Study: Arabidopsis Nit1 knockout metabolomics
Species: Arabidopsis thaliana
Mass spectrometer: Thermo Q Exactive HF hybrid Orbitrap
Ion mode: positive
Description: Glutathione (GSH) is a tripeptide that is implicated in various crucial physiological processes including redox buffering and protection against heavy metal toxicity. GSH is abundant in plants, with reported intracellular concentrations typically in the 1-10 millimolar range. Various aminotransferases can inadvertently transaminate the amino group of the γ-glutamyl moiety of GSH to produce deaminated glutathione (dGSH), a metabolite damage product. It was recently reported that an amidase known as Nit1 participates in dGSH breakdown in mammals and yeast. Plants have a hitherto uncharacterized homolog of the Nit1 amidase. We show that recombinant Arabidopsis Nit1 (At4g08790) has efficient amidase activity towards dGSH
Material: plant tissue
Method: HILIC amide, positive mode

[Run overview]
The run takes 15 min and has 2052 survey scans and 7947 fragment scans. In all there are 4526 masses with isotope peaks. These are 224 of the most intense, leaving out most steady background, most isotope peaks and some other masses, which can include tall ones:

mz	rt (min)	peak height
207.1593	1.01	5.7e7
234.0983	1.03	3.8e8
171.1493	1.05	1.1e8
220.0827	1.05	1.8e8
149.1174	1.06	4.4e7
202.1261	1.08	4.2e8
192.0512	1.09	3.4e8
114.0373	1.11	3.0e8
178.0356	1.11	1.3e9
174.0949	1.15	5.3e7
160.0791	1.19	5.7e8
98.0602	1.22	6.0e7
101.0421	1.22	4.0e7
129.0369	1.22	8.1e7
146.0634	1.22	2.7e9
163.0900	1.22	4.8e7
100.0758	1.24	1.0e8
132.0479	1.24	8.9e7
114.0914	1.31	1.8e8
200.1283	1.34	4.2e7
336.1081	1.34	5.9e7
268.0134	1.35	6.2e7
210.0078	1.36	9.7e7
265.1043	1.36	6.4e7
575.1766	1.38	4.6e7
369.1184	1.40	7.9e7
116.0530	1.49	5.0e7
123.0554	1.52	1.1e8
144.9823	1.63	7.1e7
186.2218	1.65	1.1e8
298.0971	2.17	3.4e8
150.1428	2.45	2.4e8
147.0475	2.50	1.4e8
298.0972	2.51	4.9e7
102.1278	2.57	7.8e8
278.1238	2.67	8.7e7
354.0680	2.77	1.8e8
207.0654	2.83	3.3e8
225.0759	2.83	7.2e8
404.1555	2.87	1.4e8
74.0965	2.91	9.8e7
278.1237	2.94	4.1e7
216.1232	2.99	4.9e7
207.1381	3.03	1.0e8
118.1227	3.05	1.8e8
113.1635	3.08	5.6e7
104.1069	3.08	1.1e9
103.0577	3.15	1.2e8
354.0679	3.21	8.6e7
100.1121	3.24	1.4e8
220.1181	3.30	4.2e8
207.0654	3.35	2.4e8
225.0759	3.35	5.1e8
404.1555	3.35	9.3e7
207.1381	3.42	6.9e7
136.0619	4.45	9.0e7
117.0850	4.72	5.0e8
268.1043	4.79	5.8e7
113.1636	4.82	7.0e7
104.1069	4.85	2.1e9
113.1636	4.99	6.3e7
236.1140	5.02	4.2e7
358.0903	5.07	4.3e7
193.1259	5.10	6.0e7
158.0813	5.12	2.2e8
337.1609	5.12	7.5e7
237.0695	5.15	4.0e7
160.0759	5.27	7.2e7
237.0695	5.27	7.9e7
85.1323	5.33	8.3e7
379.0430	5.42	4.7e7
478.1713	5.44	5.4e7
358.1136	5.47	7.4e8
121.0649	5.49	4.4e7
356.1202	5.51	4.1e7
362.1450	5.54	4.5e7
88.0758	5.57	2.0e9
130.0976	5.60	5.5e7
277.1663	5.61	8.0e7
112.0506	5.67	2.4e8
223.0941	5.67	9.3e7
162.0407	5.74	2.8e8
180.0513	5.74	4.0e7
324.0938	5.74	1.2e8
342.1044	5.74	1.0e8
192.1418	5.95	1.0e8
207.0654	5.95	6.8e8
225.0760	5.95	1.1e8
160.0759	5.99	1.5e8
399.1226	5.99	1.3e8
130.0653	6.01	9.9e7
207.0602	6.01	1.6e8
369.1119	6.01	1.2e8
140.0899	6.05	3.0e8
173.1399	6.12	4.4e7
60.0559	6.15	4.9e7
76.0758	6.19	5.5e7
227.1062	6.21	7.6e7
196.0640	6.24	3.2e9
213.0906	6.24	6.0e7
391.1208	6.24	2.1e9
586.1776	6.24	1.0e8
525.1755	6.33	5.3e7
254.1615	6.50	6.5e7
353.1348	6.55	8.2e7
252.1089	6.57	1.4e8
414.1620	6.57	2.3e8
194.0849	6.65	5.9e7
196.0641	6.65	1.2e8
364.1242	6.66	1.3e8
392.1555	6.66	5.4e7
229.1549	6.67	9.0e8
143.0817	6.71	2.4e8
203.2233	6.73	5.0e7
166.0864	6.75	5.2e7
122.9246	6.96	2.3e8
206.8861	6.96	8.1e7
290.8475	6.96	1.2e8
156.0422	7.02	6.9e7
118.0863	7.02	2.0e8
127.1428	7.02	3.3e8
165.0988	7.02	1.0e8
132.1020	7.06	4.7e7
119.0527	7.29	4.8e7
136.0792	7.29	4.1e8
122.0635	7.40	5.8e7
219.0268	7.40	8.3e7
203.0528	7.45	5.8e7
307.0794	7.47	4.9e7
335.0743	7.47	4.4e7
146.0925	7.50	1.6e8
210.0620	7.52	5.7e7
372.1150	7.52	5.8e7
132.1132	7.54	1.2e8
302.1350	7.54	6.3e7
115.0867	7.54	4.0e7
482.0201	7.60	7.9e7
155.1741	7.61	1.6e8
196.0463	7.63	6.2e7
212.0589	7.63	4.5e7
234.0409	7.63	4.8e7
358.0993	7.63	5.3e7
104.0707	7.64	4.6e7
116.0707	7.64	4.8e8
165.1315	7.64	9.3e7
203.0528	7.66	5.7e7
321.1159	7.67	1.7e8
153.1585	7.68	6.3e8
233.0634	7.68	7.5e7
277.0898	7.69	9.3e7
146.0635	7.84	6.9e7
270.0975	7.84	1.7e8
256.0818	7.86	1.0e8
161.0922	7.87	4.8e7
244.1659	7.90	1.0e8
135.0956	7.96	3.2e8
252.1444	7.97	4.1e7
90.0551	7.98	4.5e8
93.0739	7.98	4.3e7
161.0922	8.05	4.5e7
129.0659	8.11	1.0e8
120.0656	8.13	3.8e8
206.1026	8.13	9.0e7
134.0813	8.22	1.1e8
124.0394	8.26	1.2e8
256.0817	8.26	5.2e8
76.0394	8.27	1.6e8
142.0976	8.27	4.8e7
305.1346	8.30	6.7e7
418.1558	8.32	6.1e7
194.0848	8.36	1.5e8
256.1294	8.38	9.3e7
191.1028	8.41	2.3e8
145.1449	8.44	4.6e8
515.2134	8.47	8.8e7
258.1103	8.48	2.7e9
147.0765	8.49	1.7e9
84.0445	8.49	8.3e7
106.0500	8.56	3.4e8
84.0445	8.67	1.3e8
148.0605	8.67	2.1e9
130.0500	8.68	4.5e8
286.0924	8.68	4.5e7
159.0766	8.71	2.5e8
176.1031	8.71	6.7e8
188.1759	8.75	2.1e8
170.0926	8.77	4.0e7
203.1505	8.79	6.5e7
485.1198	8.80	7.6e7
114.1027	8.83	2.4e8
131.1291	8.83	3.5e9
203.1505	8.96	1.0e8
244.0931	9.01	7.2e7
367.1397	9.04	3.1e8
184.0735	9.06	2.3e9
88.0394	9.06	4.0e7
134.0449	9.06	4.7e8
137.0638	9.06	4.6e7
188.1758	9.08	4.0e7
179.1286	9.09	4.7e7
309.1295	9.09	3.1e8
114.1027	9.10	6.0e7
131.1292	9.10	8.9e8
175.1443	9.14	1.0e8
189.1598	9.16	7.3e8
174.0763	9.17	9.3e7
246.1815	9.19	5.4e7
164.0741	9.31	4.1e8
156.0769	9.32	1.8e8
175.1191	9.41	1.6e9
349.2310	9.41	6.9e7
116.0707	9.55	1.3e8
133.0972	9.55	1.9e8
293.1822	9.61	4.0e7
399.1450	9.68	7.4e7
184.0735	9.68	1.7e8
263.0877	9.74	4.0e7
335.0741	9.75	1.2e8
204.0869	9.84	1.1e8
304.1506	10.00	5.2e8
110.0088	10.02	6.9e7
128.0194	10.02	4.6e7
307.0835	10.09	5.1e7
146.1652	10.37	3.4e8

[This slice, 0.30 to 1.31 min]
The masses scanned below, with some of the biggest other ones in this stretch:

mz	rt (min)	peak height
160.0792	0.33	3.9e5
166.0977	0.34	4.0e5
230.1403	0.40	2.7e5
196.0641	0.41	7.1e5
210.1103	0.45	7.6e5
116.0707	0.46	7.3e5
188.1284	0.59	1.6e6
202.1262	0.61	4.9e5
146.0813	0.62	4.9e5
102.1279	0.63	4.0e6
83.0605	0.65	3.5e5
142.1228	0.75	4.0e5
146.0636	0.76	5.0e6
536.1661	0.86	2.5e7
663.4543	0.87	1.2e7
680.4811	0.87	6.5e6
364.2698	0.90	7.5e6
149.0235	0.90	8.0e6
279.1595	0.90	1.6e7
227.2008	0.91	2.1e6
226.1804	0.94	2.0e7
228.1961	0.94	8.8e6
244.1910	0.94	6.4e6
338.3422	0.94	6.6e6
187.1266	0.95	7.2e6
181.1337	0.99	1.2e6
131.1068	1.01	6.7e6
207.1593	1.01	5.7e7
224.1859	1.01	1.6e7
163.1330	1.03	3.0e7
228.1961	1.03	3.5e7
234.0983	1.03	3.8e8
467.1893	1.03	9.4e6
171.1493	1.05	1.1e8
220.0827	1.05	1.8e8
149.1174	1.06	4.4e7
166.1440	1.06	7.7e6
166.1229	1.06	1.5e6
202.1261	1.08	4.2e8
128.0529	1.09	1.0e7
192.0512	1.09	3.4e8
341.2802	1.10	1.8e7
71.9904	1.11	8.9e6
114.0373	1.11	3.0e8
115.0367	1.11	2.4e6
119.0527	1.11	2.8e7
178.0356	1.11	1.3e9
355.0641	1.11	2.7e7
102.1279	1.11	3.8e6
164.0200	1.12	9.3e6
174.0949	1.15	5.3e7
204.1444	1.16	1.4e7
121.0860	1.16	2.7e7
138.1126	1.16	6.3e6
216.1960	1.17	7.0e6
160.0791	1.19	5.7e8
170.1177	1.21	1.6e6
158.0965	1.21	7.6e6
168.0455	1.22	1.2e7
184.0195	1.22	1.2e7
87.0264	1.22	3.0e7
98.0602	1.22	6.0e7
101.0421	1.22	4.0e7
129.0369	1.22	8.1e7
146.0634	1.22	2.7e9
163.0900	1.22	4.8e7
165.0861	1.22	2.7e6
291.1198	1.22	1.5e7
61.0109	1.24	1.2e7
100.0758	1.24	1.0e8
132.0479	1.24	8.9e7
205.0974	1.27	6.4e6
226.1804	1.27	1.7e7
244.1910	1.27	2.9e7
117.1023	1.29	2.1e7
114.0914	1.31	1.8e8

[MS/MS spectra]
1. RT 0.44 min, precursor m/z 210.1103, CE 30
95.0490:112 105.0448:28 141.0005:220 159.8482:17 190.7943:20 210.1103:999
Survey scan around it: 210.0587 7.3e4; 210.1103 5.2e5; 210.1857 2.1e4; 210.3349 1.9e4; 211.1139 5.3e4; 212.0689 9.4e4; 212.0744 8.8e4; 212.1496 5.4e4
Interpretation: Ion formula C9H17NNaO3+; adduct and structure open. This ion alone may not settle the call.

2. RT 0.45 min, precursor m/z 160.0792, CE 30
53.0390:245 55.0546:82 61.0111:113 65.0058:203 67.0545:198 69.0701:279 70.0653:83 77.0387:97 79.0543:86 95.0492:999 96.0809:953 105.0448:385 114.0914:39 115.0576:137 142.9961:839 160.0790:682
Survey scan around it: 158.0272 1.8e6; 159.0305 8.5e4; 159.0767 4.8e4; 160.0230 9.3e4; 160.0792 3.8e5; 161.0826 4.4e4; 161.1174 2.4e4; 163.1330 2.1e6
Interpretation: [M+H]+ of C7H13NOS; a weak lead is 6-methylsulfinylhexanenitrile, C[S+]([O-])CCCCCC#N or something close to it.
Candidates for C7H13NOS [M+H]+, with the chance of each: 0.37 6-methylsulfinylhexanenitrile, C[S+]([O-])CCCCCC#N; 0.07 6-(methylthio)hexanenitrile oxide, CSCCCCCC#[N+][O-]; 0.56 not listed
Peak assignments: 160.0790 = C7H14NOS+ precursor; 115.0576 = C6H11S+ (loss of CH3NO); 96.0809 = C6H10N+ (loss of CH4OS); 95.0492 = C6H7O+; 79.0543 = C6H7+; 77.0387 = C6H5+; 70.0653 = C4H8N+ (loss of C3H6OS); 69.0701 = C5H9+ (loss of C2H5NOS); 67.0545 = C5H7+ (loss of C2H7NOS); 65.0058 = CH5OS+ (loss of C6H9N); 61.0111 = C2H5S+ (loss of C5H9NO); 55.0546 = C4H7+ (loss of C3H7NOS); 53.0390 = C4H5+ (loss of C3H9NOS)

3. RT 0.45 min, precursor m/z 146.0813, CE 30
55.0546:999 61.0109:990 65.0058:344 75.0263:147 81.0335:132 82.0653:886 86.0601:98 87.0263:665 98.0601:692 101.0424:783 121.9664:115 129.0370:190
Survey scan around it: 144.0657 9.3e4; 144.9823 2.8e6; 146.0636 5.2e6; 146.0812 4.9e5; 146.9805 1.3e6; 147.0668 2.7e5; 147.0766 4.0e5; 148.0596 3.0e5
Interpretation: [M+H]+ of C6H11NO3; a weak lead is N-Isobutyrylglycine, CC(C)C(=O)NCC(=O)O or something close to it. The spectrum may be mixed.

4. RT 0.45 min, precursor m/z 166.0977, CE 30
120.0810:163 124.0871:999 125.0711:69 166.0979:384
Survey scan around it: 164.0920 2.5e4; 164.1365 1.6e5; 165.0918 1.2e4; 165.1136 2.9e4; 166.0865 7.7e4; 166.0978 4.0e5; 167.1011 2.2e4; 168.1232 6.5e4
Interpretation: Likely formula C8H11N3O ([M+H]+, ion C8H12N3O+).
Peak assignments: 166.0979 = C8H12N3O+ precursor; 125.0711 = C6H9N2O+ (loss of C2H3N); 124.0871 = C6H10N3+ (loss of C2H2O)

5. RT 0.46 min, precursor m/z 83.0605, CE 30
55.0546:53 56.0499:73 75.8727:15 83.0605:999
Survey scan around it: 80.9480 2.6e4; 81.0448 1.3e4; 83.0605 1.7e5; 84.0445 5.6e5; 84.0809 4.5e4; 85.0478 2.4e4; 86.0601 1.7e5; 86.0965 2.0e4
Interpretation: Likely formula C4H6N2 ([M+H]+, ion C4H7N2+).
Candidates for C4H6N2 [M+H]+, with the chance of each: 0.15 Fomepizole, Cc1cn[nH]c1; 0.04 2-Methylimidazole, Cc1ncc[nH]1; 0.03 1-Methylimidazole, Cn1ccnc1; 0.78 not listed
Peak assignments: 83.0605 = C4H7N2+ precursor; 56.0499 = C3H6N+ (loss of HCN)

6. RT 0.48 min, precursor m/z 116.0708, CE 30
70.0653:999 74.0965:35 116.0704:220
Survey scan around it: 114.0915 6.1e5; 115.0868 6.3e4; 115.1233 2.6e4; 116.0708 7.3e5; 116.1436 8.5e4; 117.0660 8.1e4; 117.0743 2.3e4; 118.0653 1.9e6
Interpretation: [M+H]+ of C5H9NO2; probably Proline, O=C(O)C1CCCN1 or a near isomer. Class: Carboxylic acids and derivatives.
Candidates for C5H9NO2 [M+H]+, with the chance of each: 0.43 Proline, O=C(O)C1CCCN1; 0.03 2-(prop-1-enylamino)acetic acid, CC=CNCC(=O)O; 0.54 not listed
Peak assignments: 116.0704 = C5H10NO2+ precursor; 70.0653 = C4H8N+ (loss of CH2O2)

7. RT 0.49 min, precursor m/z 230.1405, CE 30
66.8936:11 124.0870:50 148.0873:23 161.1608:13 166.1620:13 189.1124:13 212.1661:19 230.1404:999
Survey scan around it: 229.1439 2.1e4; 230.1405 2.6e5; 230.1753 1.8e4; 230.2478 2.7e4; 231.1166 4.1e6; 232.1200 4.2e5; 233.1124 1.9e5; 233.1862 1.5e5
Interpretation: Ion formula C12H16N5+; adduct and structure open. Class: Diazines. A better scan would help confirm this.
Peak assignments: 230.1404 = C12H16N5+ precursor; 148.0873 = C8H10N3+ (loss of C4H6N2); 124.0870 = C6H10N3+ (loss of C6H6N2)

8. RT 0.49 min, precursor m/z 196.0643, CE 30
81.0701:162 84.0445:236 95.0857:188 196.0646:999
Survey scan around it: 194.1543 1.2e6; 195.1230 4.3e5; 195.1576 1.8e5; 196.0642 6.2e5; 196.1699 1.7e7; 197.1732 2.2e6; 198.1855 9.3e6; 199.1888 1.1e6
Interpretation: Likely MES, O=S(=O)(O)CCN1CCOCC1 (C6H13NO4S, [M+H]+). A better scan would help confirm this. The spectrum may be mixed.
Candidates for C6H13NO4S [M+H]+, with the chance of each: 0.88 MES, O=S(=O)(O)CCN1CCOCC1; 0.12 not listed
Peak assignments: 196.0646 = C6H14NO4S+ precursor; 84.0445 = C4H6NO+; 81.0701 = C6H9+

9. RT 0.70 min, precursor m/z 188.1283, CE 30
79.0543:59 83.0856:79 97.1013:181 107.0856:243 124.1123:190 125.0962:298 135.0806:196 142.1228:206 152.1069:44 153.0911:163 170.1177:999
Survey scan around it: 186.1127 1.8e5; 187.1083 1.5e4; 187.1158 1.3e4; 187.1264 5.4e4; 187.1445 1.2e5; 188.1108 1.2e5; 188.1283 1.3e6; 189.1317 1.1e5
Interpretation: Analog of Azelaic acid (O=C(O)CCCCCCCC(=O)O); mass difference -0.9840, +HN -O. That gives C9H17NO3 ([M+H]+). The formula is firmer than the structure.
Peak assignments: 170.1177 = C9H16NO2+ (loss of H2O); 153.0911 = C9H13O2+ (loss of H2O + NH3); 152.1069 = C9H14NO+ (loss of 2 H2O); 142.1228 = C8H16NO+ (loss of CH2O2); 135.0806 = C9H11O+ (loss of 2 H2O + NH3); 125.0962 = C8H13O+ (loss of CH5NO2); 124.1123 = C8H14N+ (loss of CH2O2 + H2O); 107.0856 = C8H11+; 97.1013 = C7H13+ (loss of C2H5NO3); 83.0856 = C6H11+ (loss of C3H7NO3); 79.0543 = C6H7+

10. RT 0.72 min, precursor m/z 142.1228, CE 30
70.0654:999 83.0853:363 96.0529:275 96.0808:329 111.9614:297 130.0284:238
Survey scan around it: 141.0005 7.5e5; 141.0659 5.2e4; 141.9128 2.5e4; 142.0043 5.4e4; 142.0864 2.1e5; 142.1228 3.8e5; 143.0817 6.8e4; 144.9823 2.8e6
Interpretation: Ion formula C8H16NO+; adduct and structure open.
Peak assignments: 96.0808 = C6H10N+ (loss of C2H6O); 83.0853 = C6H11+ (loss of C2H5NO); 70.0654 = C4H8N+ (loss of C4H8O)

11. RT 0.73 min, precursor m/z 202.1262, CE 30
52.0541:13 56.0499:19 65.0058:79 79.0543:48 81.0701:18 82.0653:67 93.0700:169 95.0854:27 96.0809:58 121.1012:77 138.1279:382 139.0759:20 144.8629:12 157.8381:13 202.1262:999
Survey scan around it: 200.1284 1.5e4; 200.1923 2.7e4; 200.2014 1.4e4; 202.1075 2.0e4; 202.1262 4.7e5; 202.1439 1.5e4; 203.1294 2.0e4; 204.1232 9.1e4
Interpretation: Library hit: 9-methanesulfinylnonanenitrile; C10H19NOS; [M+H]+; C(CCCCCCC#N)CS(C)=O.
Peak assignments: 202.1262 = C10H20NOS+ precursor; 138.1279 = C9H16N+ (piece *CCCCCCCCC#N); 121.1012 = C9H13+; 96.0809 = C6H10N+ (piece *CCCCCC#N); 95.0854 = C7H11+ (loss of C3H9NOS); 93.0700 = C7H9+; 82.0653 = C5H8N+ (piece *CCCCC#N); 81.0701 = C6H9+ (loss of C4H11NOS); 79.0543 = C6H7+

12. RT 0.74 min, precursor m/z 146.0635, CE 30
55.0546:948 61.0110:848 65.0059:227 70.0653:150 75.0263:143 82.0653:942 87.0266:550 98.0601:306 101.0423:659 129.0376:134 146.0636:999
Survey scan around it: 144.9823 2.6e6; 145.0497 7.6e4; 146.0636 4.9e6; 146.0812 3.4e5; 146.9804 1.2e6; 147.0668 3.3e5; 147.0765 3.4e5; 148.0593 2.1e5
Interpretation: Ion formula C6H12NOS+; adduct and structure open.
Peak assignments: 146.0636 = C6H12NOS+ precursor; 129.0376 = C6H9OS+ (loss of NH3); 101.0423 = C5H9S+ (loss of CH3NO); 98.0601 = C5H8NO+ (loss of CH4S); 87.0266 = C4H7S+ (loss of C2H5NO); 82.0653 = C5H8N+ (loss of CH4OS); 75.0263 = C3H7S+ (loss of C3H5NO); 70.0653 = C4H8N+ (loss of C2H4OS); 65.0059 = CH5OS+ (loss of C5H7N); 61.0110 = C2H5S+ (loss of C4H7NO); 55.0546 = C4H7+ (loss of C2H5NOS)

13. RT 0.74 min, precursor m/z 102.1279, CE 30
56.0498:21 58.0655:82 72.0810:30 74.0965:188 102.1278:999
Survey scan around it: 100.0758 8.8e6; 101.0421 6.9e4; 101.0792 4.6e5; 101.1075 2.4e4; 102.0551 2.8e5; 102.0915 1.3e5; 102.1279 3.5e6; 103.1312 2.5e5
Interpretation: Likely formula C6H15N ([M+H]+, ion C6H16N+). Class: Organonitrogen compounds.
Candidates for C6H15N [M+H]+, with the chance of each: 0.45 Triethylamine, CCN(CC)CC; 0.55 not listed
Peak assignments: 102.1278 = C6H16N+ precursor; 74.0965 = C4H12N+ (loss of C2H4); 72.0810 = C4H10N+ (loss of C2H6); 58.0655 = C3H8N+ (loss of C3H8)

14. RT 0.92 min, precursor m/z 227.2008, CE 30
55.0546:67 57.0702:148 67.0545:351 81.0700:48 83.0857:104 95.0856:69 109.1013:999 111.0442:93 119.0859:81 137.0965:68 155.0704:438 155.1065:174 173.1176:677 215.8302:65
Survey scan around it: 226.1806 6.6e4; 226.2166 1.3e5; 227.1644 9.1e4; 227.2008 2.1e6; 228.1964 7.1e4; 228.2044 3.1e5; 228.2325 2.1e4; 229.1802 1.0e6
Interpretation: Likely formula C14H26O2 ([M+H]+, ion C14H27O2+). A better scan would help confirm this.
Peak assignments: 155.1065 = C9H15O2+ (loss of C5H12); 119.0859 = C9H11+; 109.1013 = C8H13+ (loss of C6H14O2); 95.0856 = C7H11+ (loss of C7H16O2); 83.0857 = C6H11+ (loss of C8H16O2); 81.0700 = C6H9+ (loss of C8H18O2); 67.0545 = C5H7+ (loss of C9H20O2); 57.0702 = C4H9+ (loss of C10H18O2); 55.0546 = C4H7+ (loss of C10H20O2)

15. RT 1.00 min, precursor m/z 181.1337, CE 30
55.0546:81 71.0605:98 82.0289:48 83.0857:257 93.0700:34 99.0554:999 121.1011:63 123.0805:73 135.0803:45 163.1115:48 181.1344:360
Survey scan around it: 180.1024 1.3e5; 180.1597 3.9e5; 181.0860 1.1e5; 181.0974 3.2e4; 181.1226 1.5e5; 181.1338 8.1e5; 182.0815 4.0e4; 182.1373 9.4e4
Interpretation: Likely formula C10H16N2O ([M+H]+, ion C10H17N2O+).
Candidates for C10H16N2O [M+H]+, with the chance of each: 0.35 3-cyano-N-cyclohexylpropanamide, N#CCCC(=O)NC1CCCCC1; 0.65 not listed
Peak assignments: 181.1344 = C10H17N2O+ precursor; 135.0803 = C9H11O+ (loss of CH6N2); 123.0805 = C8H11O+ (loss of C2H6N2); 121.1011 = C9H13+ (loss of CH4N2O); 99.0554 = C4H7N2O+ (loss of C6H10); 83.0857 = C6H11+ (loss of C4H6N2O); 82.0289 = C4H4NO+ (loss of C6H13N); 71.0605 = C3H7N2+ (loss of C7H10O); 55.0546 = C4H7+ (loss of C6H10N2O)

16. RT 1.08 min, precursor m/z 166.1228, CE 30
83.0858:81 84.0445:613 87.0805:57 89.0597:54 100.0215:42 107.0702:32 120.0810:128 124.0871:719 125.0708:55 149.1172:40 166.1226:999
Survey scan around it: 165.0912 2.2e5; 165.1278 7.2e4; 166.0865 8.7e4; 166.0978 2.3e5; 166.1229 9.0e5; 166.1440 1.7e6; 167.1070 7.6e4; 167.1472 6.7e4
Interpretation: Ion formula C10H16NO+; adduct and structure open. The spectrum may be mixed.
Peak assignments: 166.1226 = C10H16NO+ precursor; 120.0810 = C8H10N+ (loss of C2H6O); 87.0805 = C5H11O+ (loss of C5H5N); 84.0445 = C4H6NO+ (loss of C6H10); 83.0858 = C6H11+ (loss of C4H5NO)

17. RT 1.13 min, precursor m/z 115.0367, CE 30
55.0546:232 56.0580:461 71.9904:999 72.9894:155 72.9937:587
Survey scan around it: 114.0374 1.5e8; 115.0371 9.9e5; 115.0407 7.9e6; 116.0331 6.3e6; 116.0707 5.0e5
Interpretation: Unknown. The spectrum may be mixed.

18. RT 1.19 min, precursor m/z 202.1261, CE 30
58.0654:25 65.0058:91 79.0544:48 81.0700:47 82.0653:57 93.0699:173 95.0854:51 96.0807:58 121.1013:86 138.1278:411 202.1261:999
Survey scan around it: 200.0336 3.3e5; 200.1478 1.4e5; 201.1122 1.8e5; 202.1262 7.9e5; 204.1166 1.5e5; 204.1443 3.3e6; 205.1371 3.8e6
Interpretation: 9-methanesulfinylnonanenitrile, C10H19NOS, [M+H]+, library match (level 2). SMILES CS(=O)CCCCCCCCC#N.
Peak assignments: 202.1261 = C10H20NOS+ precursor; 138.1278 = C9H16N+ (piece *CCCCCCCCC#N); 121.1013 = C9H13+; 96.0807 = C6H10N+ (piece *CCCCCC#N); 95.0854 = C7H11+ (loss of C3H9NOS); 93.0699 = C7H9+; 82.0653 = C5H8N+ (piece *CCCCC#N); 81.0700 = C6H9+ (loss of C4H11NOS); 79.0544 = C6H7+

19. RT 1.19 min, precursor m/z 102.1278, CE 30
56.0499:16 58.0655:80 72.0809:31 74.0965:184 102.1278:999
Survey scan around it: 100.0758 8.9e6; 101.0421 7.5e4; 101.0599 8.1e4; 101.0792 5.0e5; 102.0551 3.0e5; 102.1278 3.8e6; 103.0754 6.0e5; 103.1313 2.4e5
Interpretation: Likely formula C6H15N ([M+H]+, ion C6H16N+). Class: Organonitrogen compounds.
Candidates for C6H15N [M+H]+, with the chance of each: 0.45 Triethylamine, CCN(CC)CC; 0.55 not listed
Peak assignments: 102.1278 = C6H16N+ precursor; 74.0965 = C4H12N+ (loss of C2H4); 72.0809 = C4H10N+ (loss of C2H6); 58.0655 = C3H8N+ (loss of C3H8)

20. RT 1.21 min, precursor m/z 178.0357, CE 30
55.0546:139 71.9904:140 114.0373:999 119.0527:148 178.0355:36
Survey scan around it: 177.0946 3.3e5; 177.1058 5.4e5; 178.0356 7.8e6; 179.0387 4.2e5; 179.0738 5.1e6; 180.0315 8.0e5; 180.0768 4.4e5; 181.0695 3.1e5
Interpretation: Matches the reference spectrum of sulforaphane. Formula C6H11NOS2, ion [M+H]+, structure C(CCS(C)=O)CN=C=S.
Peak assignments: 178.0355 = C6H12NOS2+ precursor; 119.0527 = C5H11OS+ (piece *CCCCS(C)=O); 114.0373 = C5H8NS+ (piece *CCCCN=C=S); 71.9904 = C2H2NS+ (loss of C4H10OS); 55.0546 = C4H7+ (loss of C2H5NOS2)

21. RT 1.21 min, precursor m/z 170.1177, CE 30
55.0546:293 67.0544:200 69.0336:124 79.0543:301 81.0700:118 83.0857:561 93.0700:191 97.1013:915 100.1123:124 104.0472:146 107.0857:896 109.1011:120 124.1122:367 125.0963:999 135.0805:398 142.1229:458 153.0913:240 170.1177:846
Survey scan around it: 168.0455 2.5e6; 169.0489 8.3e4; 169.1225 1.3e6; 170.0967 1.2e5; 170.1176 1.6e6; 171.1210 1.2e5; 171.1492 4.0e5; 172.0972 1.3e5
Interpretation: Ion formula C9H16NO2+; adduct and structure open.
Peak assignments: 170.1177 = C9H16NO2+ precursor; 153.0913 = C9H13O2+ (loss of NH3); 142.1229 = C8H16NO+ (loss of CO); 135.0805 = C9H11O+ (loss of H2O + NH3); 125.0963 = C8H13O+ (loss of CH3NO); 124.1122 = C8H14N+ (loss of CH2O2); 109.1011 = C8H13+ (loss of CH3NO2); 107.0857 = C8H11+ (loss of CH5NO2); 100.1123 = C6H14N+ (loss of C3H2O2); 97.1013 = C7H13+ (loss of C2H3NO2); 93.0700 = C7H9+ (loss of C2H7NO2); 83.0857 = C6H11+ (loss of C3H5NO2); 81.0700 = C6H9+ (loss of C3H7NO2); 79.0543 = C6H7+ (loss of C3H9NO2); 69.0336 = C4H5O+ (loss of C5H11NO); 67.0544 = C5H7+ (loss of C4H9NO2); 55.0546 = C4H7+ (loss of C5H9NO2)

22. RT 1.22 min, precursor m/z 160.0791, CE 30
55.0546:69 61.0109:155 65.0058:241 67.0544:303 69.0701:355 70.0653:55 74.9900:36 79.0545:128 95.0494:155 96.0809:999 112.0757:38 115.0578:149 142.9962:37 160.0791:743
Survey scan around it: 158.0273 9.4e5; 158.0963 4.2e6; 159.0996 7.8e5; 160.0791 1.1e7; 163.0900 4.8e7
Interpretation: Ion formula C7H14NOS+; adduct and structure open.
Peak assignments: 160.0791 = C7H14NOS+ precursor; 115.0578 = C6H11S+ (loss of CH3NO); 96.0809 = C6H10N+ (loss of CH4OS); 95.0494 = C6H7O+; 79.0545 = C6H7+; 70.0653 = C4H8N+ (loss of C3H6OS); 69.0701 = C5H9+ (loss of C2H5NOS); 67.0544 = C5H7+ (loss of C2H7NOS); 65.0058 = CH5OS+ (loss of C6H9N); 61.0109 = C2H5S+ (loss of C5H9NO); 55.0546 = C4H7+ (loss of C3H7NOS)

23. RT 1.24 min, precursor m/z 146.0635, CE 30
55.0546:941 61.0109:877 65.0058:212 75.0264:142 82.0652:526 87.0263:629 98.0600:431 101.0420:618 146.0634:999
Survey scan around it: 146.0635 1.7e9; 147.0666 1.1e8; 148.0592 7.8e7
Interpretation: Ion formula C6H12NOS+; adduct and structure open. Class: Sulfoxides.
Peak assignments: 146.0634 = C6H12NOS+ precursor; 101.0420 = C5H9S+ (loss of CH3NO); 98.0600 = C5H8NO+ (loss of CH4S); 87.0263 = C4H7S+ (loss of C2H5NO); 82.0652 = C5H8N+ (loss of CH4OS); 75.0264 = C3H7S+ (loss of C3H5NO); 65.0058 = CH5OS+ (loss of C5H7N); 61.0109 = C2H5S+ (loss of C4H7NO); 55.0546 = C4H7+ (loss of C2H5NOS)

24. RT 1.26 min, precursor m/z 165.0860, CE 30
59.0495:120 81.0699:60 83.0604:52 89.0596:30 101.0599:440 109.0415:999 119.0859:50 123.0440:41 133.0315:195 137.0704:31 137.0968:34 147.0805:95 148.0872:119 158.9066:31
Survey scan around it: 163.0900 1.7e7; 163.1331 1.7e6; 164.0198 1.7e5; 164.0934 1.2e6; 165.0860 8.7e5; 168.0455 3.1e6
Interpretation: Low-mass fragments fit 59.0495 C3H7O+.

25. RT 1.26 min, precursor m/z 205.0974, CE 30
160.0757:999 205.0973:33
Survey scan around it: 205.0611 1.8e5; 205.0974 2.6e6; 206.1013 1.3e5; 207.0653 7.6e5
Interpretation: Ion formula C11H13N2O2+; adduct and structure open.
Peak assignments: 205.0973 = C11H13N2O2+ precursor; 160.0757 = C10H10NO+ (loss of CH3NO)

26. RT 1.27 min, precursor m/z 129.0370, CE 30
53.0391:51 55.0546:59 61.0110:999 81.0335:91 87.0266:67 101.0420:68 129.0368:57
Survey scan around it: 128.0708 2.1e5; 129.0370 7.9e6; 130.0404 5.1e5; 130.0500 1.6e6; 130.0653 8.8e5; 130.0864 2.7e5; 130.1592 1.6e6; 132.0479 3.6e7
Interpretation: Appears at about the same time as scan 23, and the two masses fit one molecule, C6H11NOS, as [M+H]+ there and [M+H-NH3]+ here. That would make the ion C6H9OS+.
Peak assignments: 129.0368 = C6H9OS+ precursor; 101.0420 = C5H9S+ (loss of CO); 87.0266 = C4H7S+ (loss of C2H2O); 81.0335 = C5H5O+ (loss of CH4S); 61.0110 = C2H5S+ (loss of C4H4O); 55.0546 = C4H7+ (loss of C2H2OS); 53.0391 = C4H5+ (loss of C2H4OS)

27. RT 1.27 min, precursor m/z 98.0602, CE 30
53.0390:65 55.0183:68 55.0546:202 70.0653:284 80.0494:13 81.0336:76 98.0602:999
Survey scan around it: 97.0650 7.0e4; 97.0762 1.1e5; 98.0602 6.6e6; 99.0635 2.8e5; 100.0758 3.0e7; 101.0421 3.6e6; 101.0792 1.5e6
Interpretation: Comes out with scan 23, which has this ion among its fragments, so it may be a piece broken off in the ion source. Going by this scan only: Ion formula C5H8NO+; adduct and structure open. May be an in-source fragment.
Peak assignments: 98.0602 = C5H8NO+ precursor; 81.0336 = C5H5O+ (loss of NH3); 80.0494 = C5H6N+ (loss of H2O); 70.0653 = C4H8N+ (loss of CO); 55.0546 = C4H7+ (loss of HNCO); 55.0183 = C3H3O+ (loss of C2H5N); 53.0390 = C4H5+ (loss of CH3NO)

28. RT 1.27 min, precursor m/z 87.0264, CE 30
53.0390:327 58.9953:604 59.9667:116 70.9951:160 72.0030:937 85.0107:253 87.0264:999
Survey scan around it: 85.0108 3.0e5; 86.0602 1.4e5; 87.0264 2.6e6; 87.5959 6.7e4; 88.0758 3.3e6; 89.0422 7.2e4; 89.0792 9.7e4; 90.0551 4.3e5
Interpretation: Comes out with scan 23, which has this ion among its fragments, so it may be a piece broken off in the ion source. Going by this scan only: Ion formula C4H7S+; adduct and structure open. May be an in-source fragment.
Peak assignments: 87.0264 = C4H7S+ precursor; 70.9951 = C3H3S+ (loss of CH4); 58.9953 = C2H3S+ (loss of C2H4); 53.0390 = C4H5+ (loss of H2S)

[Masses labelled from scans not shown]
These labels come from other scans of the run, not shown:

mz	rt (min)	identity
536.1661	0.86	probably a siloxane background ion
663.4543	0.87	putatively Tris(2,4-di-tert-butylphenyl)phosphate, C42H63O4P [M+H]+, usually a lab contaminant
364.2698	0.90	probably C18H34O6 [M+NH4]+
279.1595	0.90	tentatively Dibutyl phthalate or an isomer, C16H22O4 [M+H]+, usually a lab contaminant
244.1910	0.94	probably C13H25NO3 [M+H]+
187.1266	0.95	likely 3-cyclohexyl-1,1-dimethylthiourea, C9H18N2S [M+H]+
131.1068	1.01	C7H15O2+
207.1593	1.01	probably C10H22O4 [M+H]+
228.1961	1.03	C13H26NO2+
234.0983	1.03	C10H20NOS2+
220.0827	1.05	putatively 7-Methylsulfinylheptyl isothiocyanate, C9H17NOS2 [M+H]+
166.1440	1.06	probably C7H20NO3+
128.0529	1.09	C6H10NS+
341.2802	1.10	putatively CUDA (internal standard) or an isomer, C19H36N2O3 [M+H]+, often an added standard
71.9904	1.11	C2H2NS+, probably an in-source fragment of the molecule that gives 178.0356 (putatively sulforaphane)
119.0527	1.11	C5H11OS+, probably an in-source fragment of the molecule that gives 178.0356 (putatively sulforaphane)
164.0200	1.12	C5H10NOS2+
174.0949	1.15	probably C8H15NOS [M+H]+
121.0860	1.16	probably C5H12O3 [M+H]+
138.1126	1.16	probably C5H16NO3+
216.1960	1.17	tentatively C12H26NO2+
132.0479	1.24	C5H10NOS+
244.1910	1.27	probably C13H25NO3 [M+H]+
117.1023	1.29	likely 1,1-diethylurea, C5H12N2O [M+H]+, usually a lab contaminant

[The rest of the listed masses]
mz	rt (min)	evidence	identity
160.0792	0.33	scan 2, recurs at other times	tentatively 6-methylsulfinylhexanenitrile or an isomer, C7H13NOS [M+H]+ (perhaps background, or a peak's tail)
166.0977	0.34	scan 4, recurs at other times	probably C8H11N3O [M+H]+ (perhaps background, or a peak's tail)
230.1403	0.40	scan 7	probably C12H16N5+
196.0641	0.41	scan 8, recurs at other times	likely MES, C6H13NO4S [M+H]+ (the spectrum may be mixed), usually a lab contaminant (perhaps background, or a peak's tail)
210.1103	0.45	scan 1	probably C9H17NNaO3+
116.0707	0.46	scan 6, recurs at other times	likely Proline or an isomer, C5H9NO2 [M+H]+ (perhaps background, or a peak's tail)
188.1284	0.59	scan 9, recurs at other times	probably C9H17NO3 [M+H]+ (perhaps background, or a peak's tail)
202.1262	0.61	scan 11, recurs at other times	putatively 9-methanesulfinylnonanenitrile, C10H19NOS [M+H]+ (perhaps background, or a peak's tail)
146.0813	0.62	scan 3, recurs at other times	tentatively N-Isobutyrylglycine or an isomer, C6H11NO3 [M+H]+ (the spectrum may be mixed) (perhaps background, or a peak's tail)
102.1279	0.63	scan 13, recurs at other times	probably C6H15N [M+H]+ (perhaps background, or a peak's tail)
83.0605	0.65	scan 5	probably C4H6N2 [M+H]+
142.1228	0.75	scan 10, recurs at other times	C8H16NO+ (perhaps background, or a peak's tail)
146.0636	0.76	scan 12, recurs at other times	C6H12NOS+ (perhaps background, or a peak's tail)
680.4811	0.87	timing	probably [M+NH4]+ of the molecule that gives 663.4543 (putatively Tris(2,4-di-tert-butylphenyl)phosphate), usually a lab contaminant
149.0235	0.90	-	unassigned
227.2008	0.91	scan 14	probably C14H26O2 [M+H]+
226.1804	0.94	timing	probably [M+H-H2O]+ of the molecule that gives 244.1910 (C13H25NO3)
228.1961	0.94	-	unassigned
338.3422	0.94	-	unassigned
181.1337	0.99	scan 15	probably C10H16N2O [M+H]+
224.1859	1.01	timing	probably [M+NH4]+ of the molecule that gives 207.1593 (C10H22O4)
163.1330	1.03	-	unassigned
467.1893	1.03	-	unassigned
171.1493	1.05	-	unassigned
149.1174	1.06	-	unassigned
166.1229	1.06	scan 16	C10H16NO+ (the spectrum may be mixed)
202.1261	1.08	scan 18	putatively 9-methanesulfinylnonanenitrile, C10H19NOS [M+H]+
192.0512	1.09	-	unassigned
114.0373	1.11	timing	probably an in-source fragment of the molecule that gives 178.0356 (putatively sulforaphane)
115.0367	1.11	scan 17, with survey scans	probably an isotope peak of 114.0373
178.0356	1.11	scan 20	putatively sulforaphane, C6H11NOS2 [M+H]+
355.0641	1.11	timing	probably [2M+H]+ of the molecule that gives 178.0356 (putatively sulforaphane)
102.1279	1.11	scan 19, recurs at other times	probably C6H15N [M+H]+ (perhaps background, or a peak's tail)
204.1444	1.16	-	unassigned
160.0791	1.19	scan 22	C7H14NOS+
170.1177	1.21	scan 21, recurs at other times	C9H16NO2+ (perhaps background, or a peak's tail)
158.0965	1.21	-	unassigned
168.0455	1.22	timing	probably [M+Na]+ of the molecule that gives 146.0634 (C6H11NOS)
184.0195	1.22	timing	probably [M+K]+ of the molecule that gives 146.0634 (C6H11NOS)
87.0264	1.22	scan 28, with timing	C4H7S+, probably an in-source fragment of the molecule that gives 146.0634 (C6H11NOS)
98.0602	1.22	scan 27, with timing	C5H8NO+, probably an in-source fragment of the molecule that gives 146.0634 (C6H11NOS)
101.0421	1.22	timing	probably an in-source fragment of the molecule that gives 146.0634 (C6H11NOS)
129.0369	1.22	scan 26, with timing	probably [M+H-NH3]+ of the molecule that gives 146.0634 (C6H11NOS)
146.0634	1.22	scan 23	C6H12NOS+, which with 168.0455, 163.0900, 184.0195, 291.1198, 129.0369, 61.0109, 87.0264, 98.0602 and 101.0421 fits [M+H]+ of C6H11NOS
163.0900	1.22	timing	probably [M+NH4]+ of the molecule that gives 146.0634 (C6H11NOS)
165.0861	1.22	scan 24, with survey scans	probably an isotope peak of 163.0900
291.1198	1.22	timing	probably [2M+H]+ of the molecule that gives 146.0634 (C6H11NOS)
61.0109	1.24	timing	probably an in-source fragment of the molecule that gives 146.0634 (C6H11NOS)
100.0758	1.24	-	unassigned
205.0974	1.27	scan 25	C11H13N2O2+
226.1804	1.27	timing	probably [M+H-H2O]+ of the molecule that gives 244.1910 (C13H25NO3)
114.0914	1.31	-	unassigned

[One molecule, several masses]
- At 0.87 min, 2 masses probably come from one molecule, putatively Tris(2,4-di-tert-butylphenyl)phosphate (C42H63O4P), usually a lab contaminant: 663.4543 [M+H]+ and 680.4811 [M+NH4]+.
- At 0.94 min, 2 masses probably come from one molecule, C13H25NO3: 244.1910 [M+H]+ and 226.1804 [M+H-H2O]+.
- At 1.01 min, 2 masses probably come from one molecule, C10H22O4: 207.1593 [M+H]+ and 224.1859 [M+NH4]+.
- At 1.11 min, 5 masses probably come from one molecule, putatively sulforaphane (C6H11NOS2): 178.0356 [M+H]+, 355.0641 [2M+H]+, 71.9904 fragment, 114.0373 fragment and 119.0527 fragment.
- At 1.22 min, 10 masses probably come from one molecule, C6H11NOS: 146.0634 [M+H]+, 168.0455 [M+Na]+, 163.0900 [M+NH4]+, 184.0195 [M+K]+, 291.1198 [2M+H]+, 129.0369 [M+H-NH3]+, 61.0109 fragment, 87.0264 fragment, 98.0602 fragment and 101.0421 fragment.
- At 1.27 min, 2 masses probably come from one molecule, C13H25NO3: 244.1910 [M+H]+ and 226.1804 [M+H-H2O]+.